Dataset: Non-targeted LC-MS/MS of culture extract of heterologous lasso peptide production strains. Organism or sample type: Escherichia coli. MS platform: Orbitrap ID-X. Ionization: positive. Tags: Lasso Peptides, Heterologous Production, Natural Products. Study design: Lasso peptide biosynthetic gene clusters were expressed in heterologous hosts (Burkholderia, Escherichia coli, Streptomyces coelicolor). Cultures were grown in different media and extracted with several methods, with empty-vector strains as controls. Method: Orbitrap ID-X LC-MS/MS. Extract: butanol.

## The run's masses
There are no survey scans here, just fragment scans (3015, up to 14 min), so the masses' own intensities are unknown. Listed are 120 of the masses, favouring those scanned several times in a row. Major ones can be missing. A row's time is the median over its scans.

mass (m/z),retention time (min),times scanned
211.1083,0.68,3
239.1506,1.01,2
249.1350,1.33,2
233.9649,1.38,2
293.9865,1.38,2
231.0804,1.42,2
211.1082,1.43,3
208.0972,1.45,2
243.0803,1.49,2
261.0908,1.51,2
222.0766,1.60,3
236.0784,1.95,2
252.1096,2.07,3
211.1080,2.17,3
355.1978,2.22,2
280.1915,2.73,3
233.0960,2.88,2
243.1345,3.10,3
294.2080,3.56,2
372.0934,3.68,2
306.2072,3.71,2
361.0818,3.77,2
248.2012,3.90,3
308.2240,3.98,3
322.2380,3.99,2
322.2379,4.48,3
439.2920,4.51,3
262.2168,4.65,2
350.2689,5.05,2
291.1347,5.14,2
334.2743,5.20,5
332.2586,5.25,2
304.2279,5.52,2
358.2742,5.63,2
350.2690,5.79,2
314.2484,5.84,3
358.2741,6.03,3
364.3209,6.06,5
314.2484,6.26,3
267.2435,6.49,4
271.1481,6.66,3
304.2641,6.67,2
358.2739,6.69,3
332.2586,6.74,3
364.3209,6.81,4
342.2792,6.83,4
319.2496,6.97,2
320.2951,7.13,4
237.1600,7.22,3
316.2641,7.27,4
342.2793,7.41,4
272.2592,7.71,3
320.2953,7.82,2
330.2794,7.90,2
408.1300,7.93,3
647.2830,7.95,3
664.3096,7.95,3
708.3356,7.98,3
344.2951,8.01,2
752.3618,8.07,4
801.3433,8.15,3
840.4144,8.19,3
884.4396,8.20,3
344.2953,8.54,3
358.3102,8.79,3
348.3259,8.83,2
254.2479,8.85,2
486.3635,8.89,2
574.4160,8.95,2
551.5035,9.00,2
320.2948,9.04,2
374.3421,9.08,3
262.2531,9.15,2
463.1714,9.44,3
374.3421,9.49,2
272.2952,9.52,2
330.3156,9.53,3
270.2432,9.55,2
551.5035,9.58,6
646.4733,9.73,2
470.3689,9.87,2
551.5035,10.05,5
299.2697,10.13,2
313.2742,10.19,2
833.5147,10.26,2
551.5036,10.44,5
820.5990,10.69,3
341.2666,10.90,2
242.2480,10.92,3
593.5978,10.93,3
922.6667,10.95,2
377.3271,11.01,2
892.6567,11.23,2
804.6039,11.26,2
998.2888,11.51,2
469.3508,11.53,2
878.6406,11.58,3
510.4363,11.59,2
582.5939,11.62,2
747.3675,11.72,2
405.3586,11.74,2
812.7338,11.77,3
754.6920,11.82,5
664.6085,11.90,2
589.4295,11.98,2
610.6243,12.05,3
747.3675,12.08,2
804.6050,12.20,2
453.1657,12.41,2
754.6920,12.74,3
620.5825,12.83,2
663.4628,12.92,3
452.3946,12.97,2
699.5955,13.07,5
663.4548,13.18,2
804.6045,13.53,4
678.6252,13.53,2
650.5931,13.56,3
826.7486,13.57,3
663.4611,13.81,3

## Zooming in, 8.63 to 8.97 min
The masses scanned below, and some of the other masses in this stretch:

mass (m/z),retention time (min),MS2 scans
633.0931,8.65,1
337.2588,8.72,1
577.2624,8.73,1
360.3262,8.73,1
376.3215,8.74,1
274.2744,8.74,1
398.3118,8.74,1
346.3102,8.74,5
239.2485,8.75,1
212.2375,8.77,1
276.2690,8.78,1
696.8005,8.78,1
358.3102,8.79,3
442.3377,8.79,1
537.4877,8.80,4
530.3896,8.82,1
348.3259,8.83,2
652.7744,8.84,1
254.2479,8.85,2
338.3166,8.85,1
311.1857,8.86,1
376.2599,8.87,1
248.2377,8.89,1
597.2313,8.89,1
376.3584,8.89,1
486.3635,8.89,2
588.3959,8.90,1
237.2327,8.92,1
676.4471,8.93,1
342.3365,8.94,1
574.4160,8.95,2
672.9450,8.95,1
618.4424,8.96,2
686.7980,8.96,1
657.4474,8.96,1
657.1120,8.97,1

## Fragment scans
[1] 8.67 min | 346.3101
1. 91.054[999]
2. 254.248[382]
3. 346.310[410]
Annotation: C23H40NO+; most likely C23H40NO as [M]+. No structure assigned. Likely class: Benzene and substituted derivatives.
Ranked candidates for C23H40NO [M]+: CC(=O)CCCCCCCCCCCC[N+](C)(C)Cc1ccccc1 (0.06); CCCCCCCCCCCC(=O)CC[N+](C)(C)Cc1ccccc1 (in silico) (0.04); CCCCCCCCC(=O)CCCCC[N+](C)(C)Cc1ccccc1 (in silico) (0.03); something else (0.87)
Peak formulas, by exact mass: 91.054: C7H7+; 254.248: C16H32NO+; 346.310: C23H40NO+ (precursor)

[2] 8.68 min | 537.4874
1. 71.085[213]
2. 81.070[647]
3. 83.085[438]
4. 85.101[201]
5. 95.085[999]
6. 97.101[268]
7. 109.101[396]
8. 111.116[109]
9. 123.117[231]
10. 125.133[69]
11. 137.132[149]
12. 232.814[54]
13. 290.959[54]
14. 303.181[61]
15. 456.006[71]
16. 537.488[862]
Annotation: Formula candidates: C34H65O4+ 0.79. Under C34H65O4+: fragment formulas: 137.132 C10H17+, 125.133 C9H17+, 123.117 C9H15+, 111.116 C8H15+, 109.101 C8H13+, 97.101 C7H13+, 95.085 C7H11+, 85.101 C6H13+, 83.085 C6H11+, 81.070 C6H9+, 71.085 C5H11+.

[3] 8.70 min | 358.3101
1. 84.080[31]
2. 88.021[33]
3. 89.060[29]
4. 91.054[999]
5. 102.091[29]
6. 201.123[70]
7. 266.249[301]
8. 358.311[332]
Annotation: Best ion formula, uncertain: C24H40NO+.
Peak formulas, by exact mass: 91.054: C7H7+; 358.311: C24H40NO+ (precursor)

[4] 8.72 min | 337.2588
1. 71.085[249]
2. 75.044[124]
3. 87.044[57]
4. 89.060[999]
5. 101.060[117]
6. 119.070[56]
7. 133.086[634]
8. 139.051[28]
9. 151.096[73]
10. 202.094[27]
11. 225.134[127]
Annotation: C17H37O6+; most likely C17H36O6 as [M+H]+. No structure assigned. Likely class: Glycerolipids.
Ranked candidates for C17H36O6 [M+H]+: CCCCC(CC)COCC(O)COCCOCCOCCO (in silico) (0.12); CCCCCCCCOCC(O)COCCOCCOCCO (in silico) (0.06); something else (0.82)
Peak formulas, by exact mass: 71.085: C5H11+; 75.044: C3H7O2+; 87.044: C4H7O2+; 89.060: C4H9O2+; 101.060: C5H9O2+; 119.070: C5H11O3+; 133.086: C6H13O3+; 151.096: C6H15O4+

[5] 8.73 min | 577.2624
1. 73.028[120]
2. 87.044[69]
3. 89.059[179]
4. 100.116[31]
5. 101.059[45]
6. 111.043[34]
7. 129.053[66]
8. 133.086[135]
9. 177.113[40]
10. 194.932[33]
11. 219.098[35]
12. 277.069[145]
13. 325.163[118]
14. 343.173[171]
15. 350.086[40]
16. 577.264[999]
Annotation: Best ion formula, uncertain: C28H42NaO11+.
Peak formulas, by exact mass: 73.028: C3H5O2+; 87.044: C4H7O2+; 89.059: C4H9O2+; 101.059: C5H9O2+; 111.043: C6H7O2+; 129.053: C4H10NaO3+; 133.086: C6H13O3+; 219.098: C11H16NaO3+; 343.173: C15H28NaO7+; 577.264: C28H42NaO11+ (precursor)

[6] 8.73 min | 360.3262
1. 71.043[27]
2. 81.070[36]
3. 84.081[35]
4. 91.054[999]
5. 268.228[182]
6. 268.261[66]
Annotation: Best ion formula, uncertain: C24H42NO+.
Peak formulas, by exact mass: 91.054: C7H7+

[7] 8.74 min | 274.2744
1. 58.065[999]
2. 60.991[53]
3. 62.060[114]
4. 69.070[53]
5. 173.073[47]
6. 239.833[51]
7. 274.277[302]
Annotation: C16H36NO2+; most likely C16H35NO2 as [M+H]+. No structure assigned.
Ranked candidates for C16H35NO2 [M+H]+: 2-hydroxy-N,N-dimethyltetradecan-1-amine oxide, CCCCCCCCCCCCC(O)C[N+](C)(C)[O-] (0.06); 14-hydroxy-N,N-dimethyltetradecan-1-amine oxide, C[N+](C)([O-])CCCCCCCCCCCCCCO (0.06); something else (0.88)
Peak formulas, by exact mass: 58.065: C3H8N+; 62.060: C2H8NO+; 69.070: C5H9+; 274.277: C16H36NO2+ (precursor)

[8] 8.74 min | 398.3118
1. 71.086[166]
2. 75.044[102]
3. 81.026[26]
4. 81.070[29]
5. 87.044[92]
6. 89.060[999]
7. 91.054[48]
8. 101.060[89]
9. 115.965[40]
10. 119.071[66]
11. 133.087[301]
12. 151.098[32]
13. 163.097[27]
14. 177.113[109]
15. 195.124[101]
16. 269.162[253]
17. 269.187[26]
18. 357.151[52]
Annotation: Best ion formula, uncertain: C19H44NO7+. Another ion of the same compound would help confirm this.
Peak formulas, by exact mass: 71.086: C5H11+; 75.044: C3H7O2+; 87.044: C4H7O2+; 89.060: C4H9O2+; 91.054: C7H7+; 101.060: C5H9O2+; 119.071: C5H11O3+; 133.087: C6H13O3+

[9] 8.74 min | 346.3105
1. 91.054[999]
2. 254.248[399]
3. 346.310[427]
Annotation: C23H40NO+; most likely C23H40NO as [M]+. No structure assigned. Likely class: Benzene and substituted derivatives.
Ranked candidates for C23H40NO [M]+: CC(=O)CCCCCCCCCCCC[N+](C)(C)Cc1ccccc1 (0.06); CCCCCCCCCCCC(=O)CC[N+](C)(C)Cc1ccccc1 (in silico) (0.04); CCCCCCCCC(=O)CCCCC[N+](C)(C)Cc1ccccc1 (in silico) (0.03); something else (0.87)
Peak formulas, by exact mass: 91.054: C7H7+; 254.248: C16H32NO+; 346.310: C23H40NO+ (precursor)

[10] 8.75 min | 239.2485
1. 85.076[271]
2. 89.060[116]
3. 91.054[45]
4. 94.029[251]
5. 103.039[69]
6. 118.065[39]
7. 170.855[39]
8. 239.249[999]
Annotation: Best ion formula, uncertain: C15H31N2+.

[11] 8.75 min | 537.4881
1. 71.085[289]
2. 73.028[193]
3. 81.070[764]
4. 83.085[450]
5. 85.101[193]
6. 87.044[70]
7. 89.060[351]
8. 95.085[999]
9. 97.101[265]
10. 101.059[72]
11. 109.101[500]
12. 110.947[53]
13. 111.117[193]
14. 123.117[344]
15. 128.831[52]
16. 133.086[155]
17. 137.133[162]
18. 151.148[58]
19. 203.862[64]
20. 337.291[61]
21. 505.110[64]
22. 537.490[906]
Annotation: By mass alone: 151.148 C11H19+, 137.133 C10H17+, 133.086 C6H13O3+, 123.117 C9H15+, 111.117 C8H15+, 109.101 C8H13+, 101.059 C5H9O2+, 97.101 C7H13+, 95.085 C7H11+, 89.060 C4H9O2+, 87.044 C4H7O2+, 85.101 C6H13+, 83.085 C6H11+, 81.070 C6H9+, 73.028 C3H5O2+, 71.085 C5H11+. Possible markers: 133.086 (polyethylene glycol unit), 89.060 (polyethylene glycol unit).

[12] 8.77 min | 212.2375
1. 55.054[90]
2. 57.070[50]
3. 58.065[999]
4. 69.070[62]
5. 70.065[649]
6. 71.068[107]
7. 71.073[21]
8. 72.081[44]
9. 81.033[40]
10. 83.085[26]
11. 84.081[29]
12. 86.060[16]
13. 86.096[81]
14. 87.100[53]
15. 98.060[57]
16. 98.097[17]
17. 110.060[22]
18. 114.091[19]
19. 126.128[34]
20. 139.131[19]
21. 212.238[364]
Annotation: The ion is C14H30N+.
Peak formulas, by exact mass: 55.054: C4H7+; 57.070: C4H9+; 58.065: C3H8N+; 69.070: C5H9+; 70.065: C4H8N+; 72.081: C4H10N+; 86.096: C5H12N+; 212.238: C14H30N+ (precursor)

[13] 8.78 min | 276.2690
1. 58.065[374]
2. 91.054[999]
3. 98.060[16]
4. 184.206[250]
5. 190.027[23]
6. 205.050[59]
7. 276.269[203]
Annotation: The ion is C19H34N+. Likely class: Benzene and substituted derivatives.
Peak formulas, by exact mass: 58.065: C3H8N+; 91.054: C7H7+; 184.206: C12H26N+; 276.269: C19H34N+ (precursor)

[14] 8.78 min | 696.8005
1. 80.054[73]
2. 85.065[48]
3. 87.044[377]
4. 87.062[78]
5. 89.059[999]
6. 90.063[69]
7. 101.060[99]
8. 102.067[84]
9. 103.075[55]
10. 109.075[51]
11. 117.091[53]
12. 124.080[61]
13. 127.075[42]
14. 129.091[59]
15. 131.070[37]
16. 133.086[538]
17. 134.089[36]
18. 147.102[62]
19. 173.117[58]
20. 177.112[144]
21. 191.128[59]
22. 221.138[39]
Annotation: By mass alone: 173.117 C9H17O3+, 147.102 C7H15O3+, 133.086 C6H13O3+, 129.091 C7H13O2+, 117.091 C6H13O2+, 103.075 C5H11O2+, 101.060 C5H9O2+, 89.059 C4H9O2+, 87.044 C4H7O2+. Possible markers: 133.086 (polyethylene glycol unit), 89.059 (polyethylene glycol unit).

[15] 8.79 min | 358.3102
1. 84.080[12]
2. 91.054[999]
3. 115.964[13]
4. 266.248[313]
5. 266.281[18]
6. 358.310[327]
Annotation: Best ion formula, uncertain: C24H40NO+.
Peak formulas, by exact mass: 91.054: C7H7+; 266.248: C17H32NO+; 358.310: C24H40NO+ (precursor)

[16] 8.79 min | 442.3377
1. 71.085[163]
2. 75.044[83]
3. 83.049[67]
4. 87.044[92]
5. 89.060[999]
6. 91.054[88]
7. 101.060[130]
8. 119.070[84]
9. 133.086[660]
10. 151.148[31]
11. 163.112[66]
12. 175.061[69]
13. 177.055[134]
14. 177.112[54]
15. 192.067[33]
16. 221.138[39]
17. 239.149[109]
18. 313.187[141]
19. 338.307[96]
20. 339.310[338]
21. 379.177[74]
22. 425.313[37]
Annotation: C21H48NO8+; most likely C21H44O8 as [M+NH4]+. No structure assigned. Likely class: Glycerolipids.
Ranked candidates for C21H44O8 [M+NH4]+: CCCCC(CC)COCC(O)COCCOCCOCCOCCOCCO (in silico) (0.15); CCCCCCCCOCC(O)COCCOCCOCCOCCOCCO (in silico) (0.04); something else (0.81)
Peak formulas, by exact mass: 71.085: C5H11+; 75.044: C3H7O2+; 83.049: C5H7O+; 87.044: C4H7O2+; 89.060: C4H9O2+; 91.054: C7H7+; 101.060: C5H9O2+; 119.070: C5H11O3+; 133.086: C6H13O3+; 163.112: C11H15O+; 175.061: C7H11O5+; 177.112: C8H17O4+; 239.149: C10H23O6+

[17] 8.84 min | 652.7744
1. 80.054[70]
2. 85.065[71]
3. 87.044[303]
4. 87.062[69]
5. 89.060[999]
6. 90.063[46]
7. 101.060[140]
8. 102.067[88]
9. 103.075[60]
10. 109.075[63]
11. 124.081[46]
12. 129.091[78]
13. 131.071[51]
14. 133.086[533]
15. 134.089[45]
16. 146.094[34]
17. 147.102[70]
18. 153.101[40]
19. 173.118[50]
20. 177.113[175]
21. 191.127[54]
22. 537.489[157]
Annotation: By mass alone: 147.102 C7H15O3+, 133.086 C6H13O3+, 131.071 C6H11O3+, 129.091 C7H13O2+, 109.075 C6H9N2+, 103.075 C5H11O2+, 101.060 C5H9O2+, 89.060 C4H9O2+, 87.044 C4H7O2+, 85.065 C5H9O+. Possible markers: 133.086 (polyethylene glycol unit), 89.060 (polyethylene glycol unit).

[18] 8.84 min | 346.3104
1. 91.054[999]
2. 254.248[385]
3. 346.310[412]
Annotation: C23H40NO+; most likely C23H40NO as [M]+. No structure assigned. Likely class: Benzene and substituted derivatives.
Ranked candidates for C23H40NO [M]+: CC(=O)CCCCCCCCCCCC[N+](C)(C)Cc1ccccc1 (0.06); CCCCCCCCCCCC(=O)CC[N+](C)(C)Cc1ccccc1 (in silico) (0.04); CCCCCCCCC(=O)CCCCC[N+](C)(C)Cc1ccccc1 (in silico) (0.03); something else (0.87)
Peak formulas, by exact mass: 91.054: C7H7+; 254.248: C16H32NO+; 346.310: C23H40NO+ (precursor)

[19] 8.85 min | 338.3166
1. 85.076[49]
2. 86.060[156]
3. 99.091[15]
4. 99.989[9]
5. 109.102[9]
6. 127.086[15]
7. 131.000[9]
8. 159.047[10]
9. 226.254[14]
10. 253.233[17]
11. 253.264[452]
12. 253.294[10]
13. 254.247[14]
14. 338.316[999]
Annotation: Formula candidates: C20H40N3O+ 0.81. If right, neutral C20H39N3O, [M+H]+. Under C20H40N3O+: fragment formulas: 253.264 C16H33N2+, 86.060 C4H8NO+, 85.076 C4H9N2+.

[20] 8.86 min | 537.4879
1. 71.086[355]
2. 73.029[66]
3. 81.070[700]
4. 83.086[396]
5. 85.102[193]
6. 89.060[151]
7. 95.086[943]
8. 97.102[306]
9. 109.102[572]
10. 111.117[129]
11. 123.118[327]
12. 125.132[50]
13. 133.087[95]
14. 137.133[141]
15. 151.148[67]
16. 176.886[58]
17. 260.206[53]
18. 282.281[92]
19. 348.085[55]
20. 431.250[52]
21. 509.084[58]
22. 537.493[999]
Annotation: By mass alone: 151.148 C11H19+, 97.102 C7H13+, 95.086 C7H11+, 89.060 C4H9O2+, 85.102 C6H13+, 83.086 C6H11+, 81.070 C6H9+, 73.029 C3H5O2+, 71.086 C5H11+. Possible markers: 89.060 (polyethylene glycol unit).

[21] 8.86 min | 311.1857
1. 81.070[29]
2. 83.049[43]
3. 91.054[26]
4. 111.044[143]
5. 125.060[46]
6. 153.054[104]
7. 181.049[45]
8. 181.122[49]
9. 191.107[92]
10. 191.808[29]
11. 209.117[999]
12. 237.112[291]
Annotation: C17H27O5+; most likely C17H26O5 as [M+H]+. No structure assigned.
Peak formulas, by exact mass: 83.049: C5H7O+; 111.044: C6H7O2+; 125.060: C7H9O2+; 153.054: C8H9O3+; 181.049: C9H9O4+; 181.122: C11H17O2+; 191.107: C12H15O2+; 209.117: C12H17O3+; 237.112: C13H17O4+

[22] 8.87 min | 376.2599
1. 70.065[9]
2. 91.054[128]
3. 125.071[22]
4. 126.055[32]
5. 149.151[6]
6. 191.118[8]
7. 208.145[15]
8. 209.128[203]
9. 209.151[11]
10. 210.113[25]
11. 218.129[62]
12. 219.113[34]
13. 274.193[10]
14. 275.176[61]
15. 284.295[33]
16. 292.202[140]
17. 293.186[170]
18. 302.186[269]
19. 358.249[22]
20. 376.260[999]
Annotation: [M+H]+ of C21H33N3O3; best candidate, uncertain: CC(C)(C)C(=O)Nc1cc(NC(=O)C(C)(C)C)cc(NC(=O)C(C)(C)C)c1. Likely class: Benzene and substituted derivatives.
Ranked candidates for C21H33N3O3 [M+H]+: CC(C)(C)C(=O)Nc1cc(NC(=O)C(C)(C)C)cc(NC(=O)C(C)(C)C)c1 (0.69); something else (0.31)
Peak formulas, by exact mass: 91.054: C7H7+; 125.071: C6H9N2O+; 126.055: C6H8NO2+; 209.128: C11H17N2O2+; 210.113: C11H16NO3+; 218.129: C12H16N3O+; 219.113: C12H15N2O2+; 275.176: C16H23N2O2+; 292.202: C16H26N3O2+; 293.186: C16H25N2O3+; 302.186: C17H24N3O2+; 358.249: C21H32N3O2+; 376.260: C21H34N3O3+ (precursor)

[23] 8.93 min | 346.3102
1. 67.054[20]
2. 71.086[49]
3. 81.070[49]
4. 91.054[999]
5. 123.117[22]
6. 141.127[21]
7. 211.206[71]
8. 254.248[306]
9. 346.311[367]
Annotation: C23H40NO+; most likely C23H40NO as [M]+. No structure assigned. Likely class: Benzene and substituted derivatives.
Ranked candidates for C23H40NO [M]+: CC(=O)CCCCCCCCCCCC[N+](C)(C)Cc1ccccc1 (0.06); CCCCCCCCCCCC(=O)CC[N+](C)(C)Cc1ccccc1 (in silico) (0.04); CCCCCCCCC(=O)CCCCC[N+](C)(C)Cc1ccccc1 (in silico) (0.03); something else (0.87)
Peak formulas, by exact mass: 71.086: C5H11+; 81.070: C6H9+; 91.054: C7H7+; 211.206: C14H27O+; 254.248: C16H32NO+; 346.311: C23H40NO+ (precursor)

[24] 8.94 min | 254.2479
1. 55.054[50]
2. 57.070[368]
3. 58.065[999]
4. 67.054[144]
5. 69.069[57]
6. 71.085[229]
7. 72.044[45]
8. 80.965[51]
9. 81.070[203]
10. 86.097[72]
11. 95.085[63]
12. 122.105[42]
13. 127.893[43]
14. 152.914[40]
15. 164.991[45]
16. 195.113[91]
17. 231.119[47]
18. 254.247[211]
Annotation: The ion is C16H32NO+. Likely class: Fatty Acyls.
Peak formulas, by exact mass: 55.054: C4H7+; 57.070: C4H9+; 58.065: C3H8N+; 67.054: C5H7+; 69.069: C5H9+; 71.085: C5H11+; 72.044: C3H6NO+; 81.070: C6H9+; 86.097: C5H12N+; 95.085: C7H11+; 254.247: C16H32NO+ (precursor)

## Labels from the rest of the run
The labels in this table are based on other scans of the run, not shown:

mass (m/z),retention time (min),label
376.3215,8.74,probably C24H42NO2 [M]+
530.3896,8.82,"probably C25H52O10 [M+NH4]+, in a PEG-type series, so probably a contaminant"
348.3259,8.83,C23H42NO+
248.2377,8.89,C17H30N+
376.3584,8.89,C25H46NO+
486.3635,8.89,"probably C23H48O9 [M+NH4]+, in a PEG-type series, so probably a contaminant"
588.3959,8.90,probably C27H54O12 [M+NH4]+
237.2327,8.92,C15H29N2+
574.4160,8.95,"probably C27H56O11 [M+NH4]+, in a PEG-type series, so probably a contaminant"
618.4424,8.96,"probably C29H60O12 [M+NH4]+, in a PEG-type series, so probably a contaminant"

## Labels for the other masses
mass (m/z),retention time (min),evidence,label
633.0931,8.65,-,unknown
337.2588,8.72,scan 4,probably C17H36O6 [M+H]+
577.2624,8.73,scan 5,tentatively C28H42NaO11+
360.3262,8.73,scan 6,tentatively C24H42NO+
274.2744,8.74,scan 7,probably C16H35NO2 [M+H]+
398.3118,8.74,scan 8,"tentatively C19H44NO7+, in a PEG-type series, so probably a contaminant"
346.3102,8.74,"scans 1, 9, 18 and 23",probably C23H40NO [M]+
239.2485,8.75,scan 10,tentatively C15H31N2+
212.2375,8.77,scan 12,C14H30N+
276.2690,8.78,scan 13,C19H34N+
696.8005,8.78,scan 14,unknown
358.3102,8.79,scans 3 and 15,tentatively C24H40NO+
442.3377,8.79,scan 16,"probably C21H44O8 [M+NH4]+, in a PEG-type series, so probably a contaminant"
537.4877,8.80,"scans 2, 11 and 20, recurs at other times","unknown (perhaps background, or a peak's tail)"
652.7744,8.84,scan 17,unknown
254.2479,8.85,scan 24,C16H32NO+
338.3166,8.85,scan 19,unknown
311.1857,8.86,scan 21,probably C17H26O5 [M+H]+
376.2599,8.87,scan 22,"tentatively CC(C)(C)C(=O)Nc1cc(NC(=O)C(C)(C)C)cc(NC(=O)C(C)(C)C)c1, C21H33N3O3 [M+H]+, usually a lab contaminant"
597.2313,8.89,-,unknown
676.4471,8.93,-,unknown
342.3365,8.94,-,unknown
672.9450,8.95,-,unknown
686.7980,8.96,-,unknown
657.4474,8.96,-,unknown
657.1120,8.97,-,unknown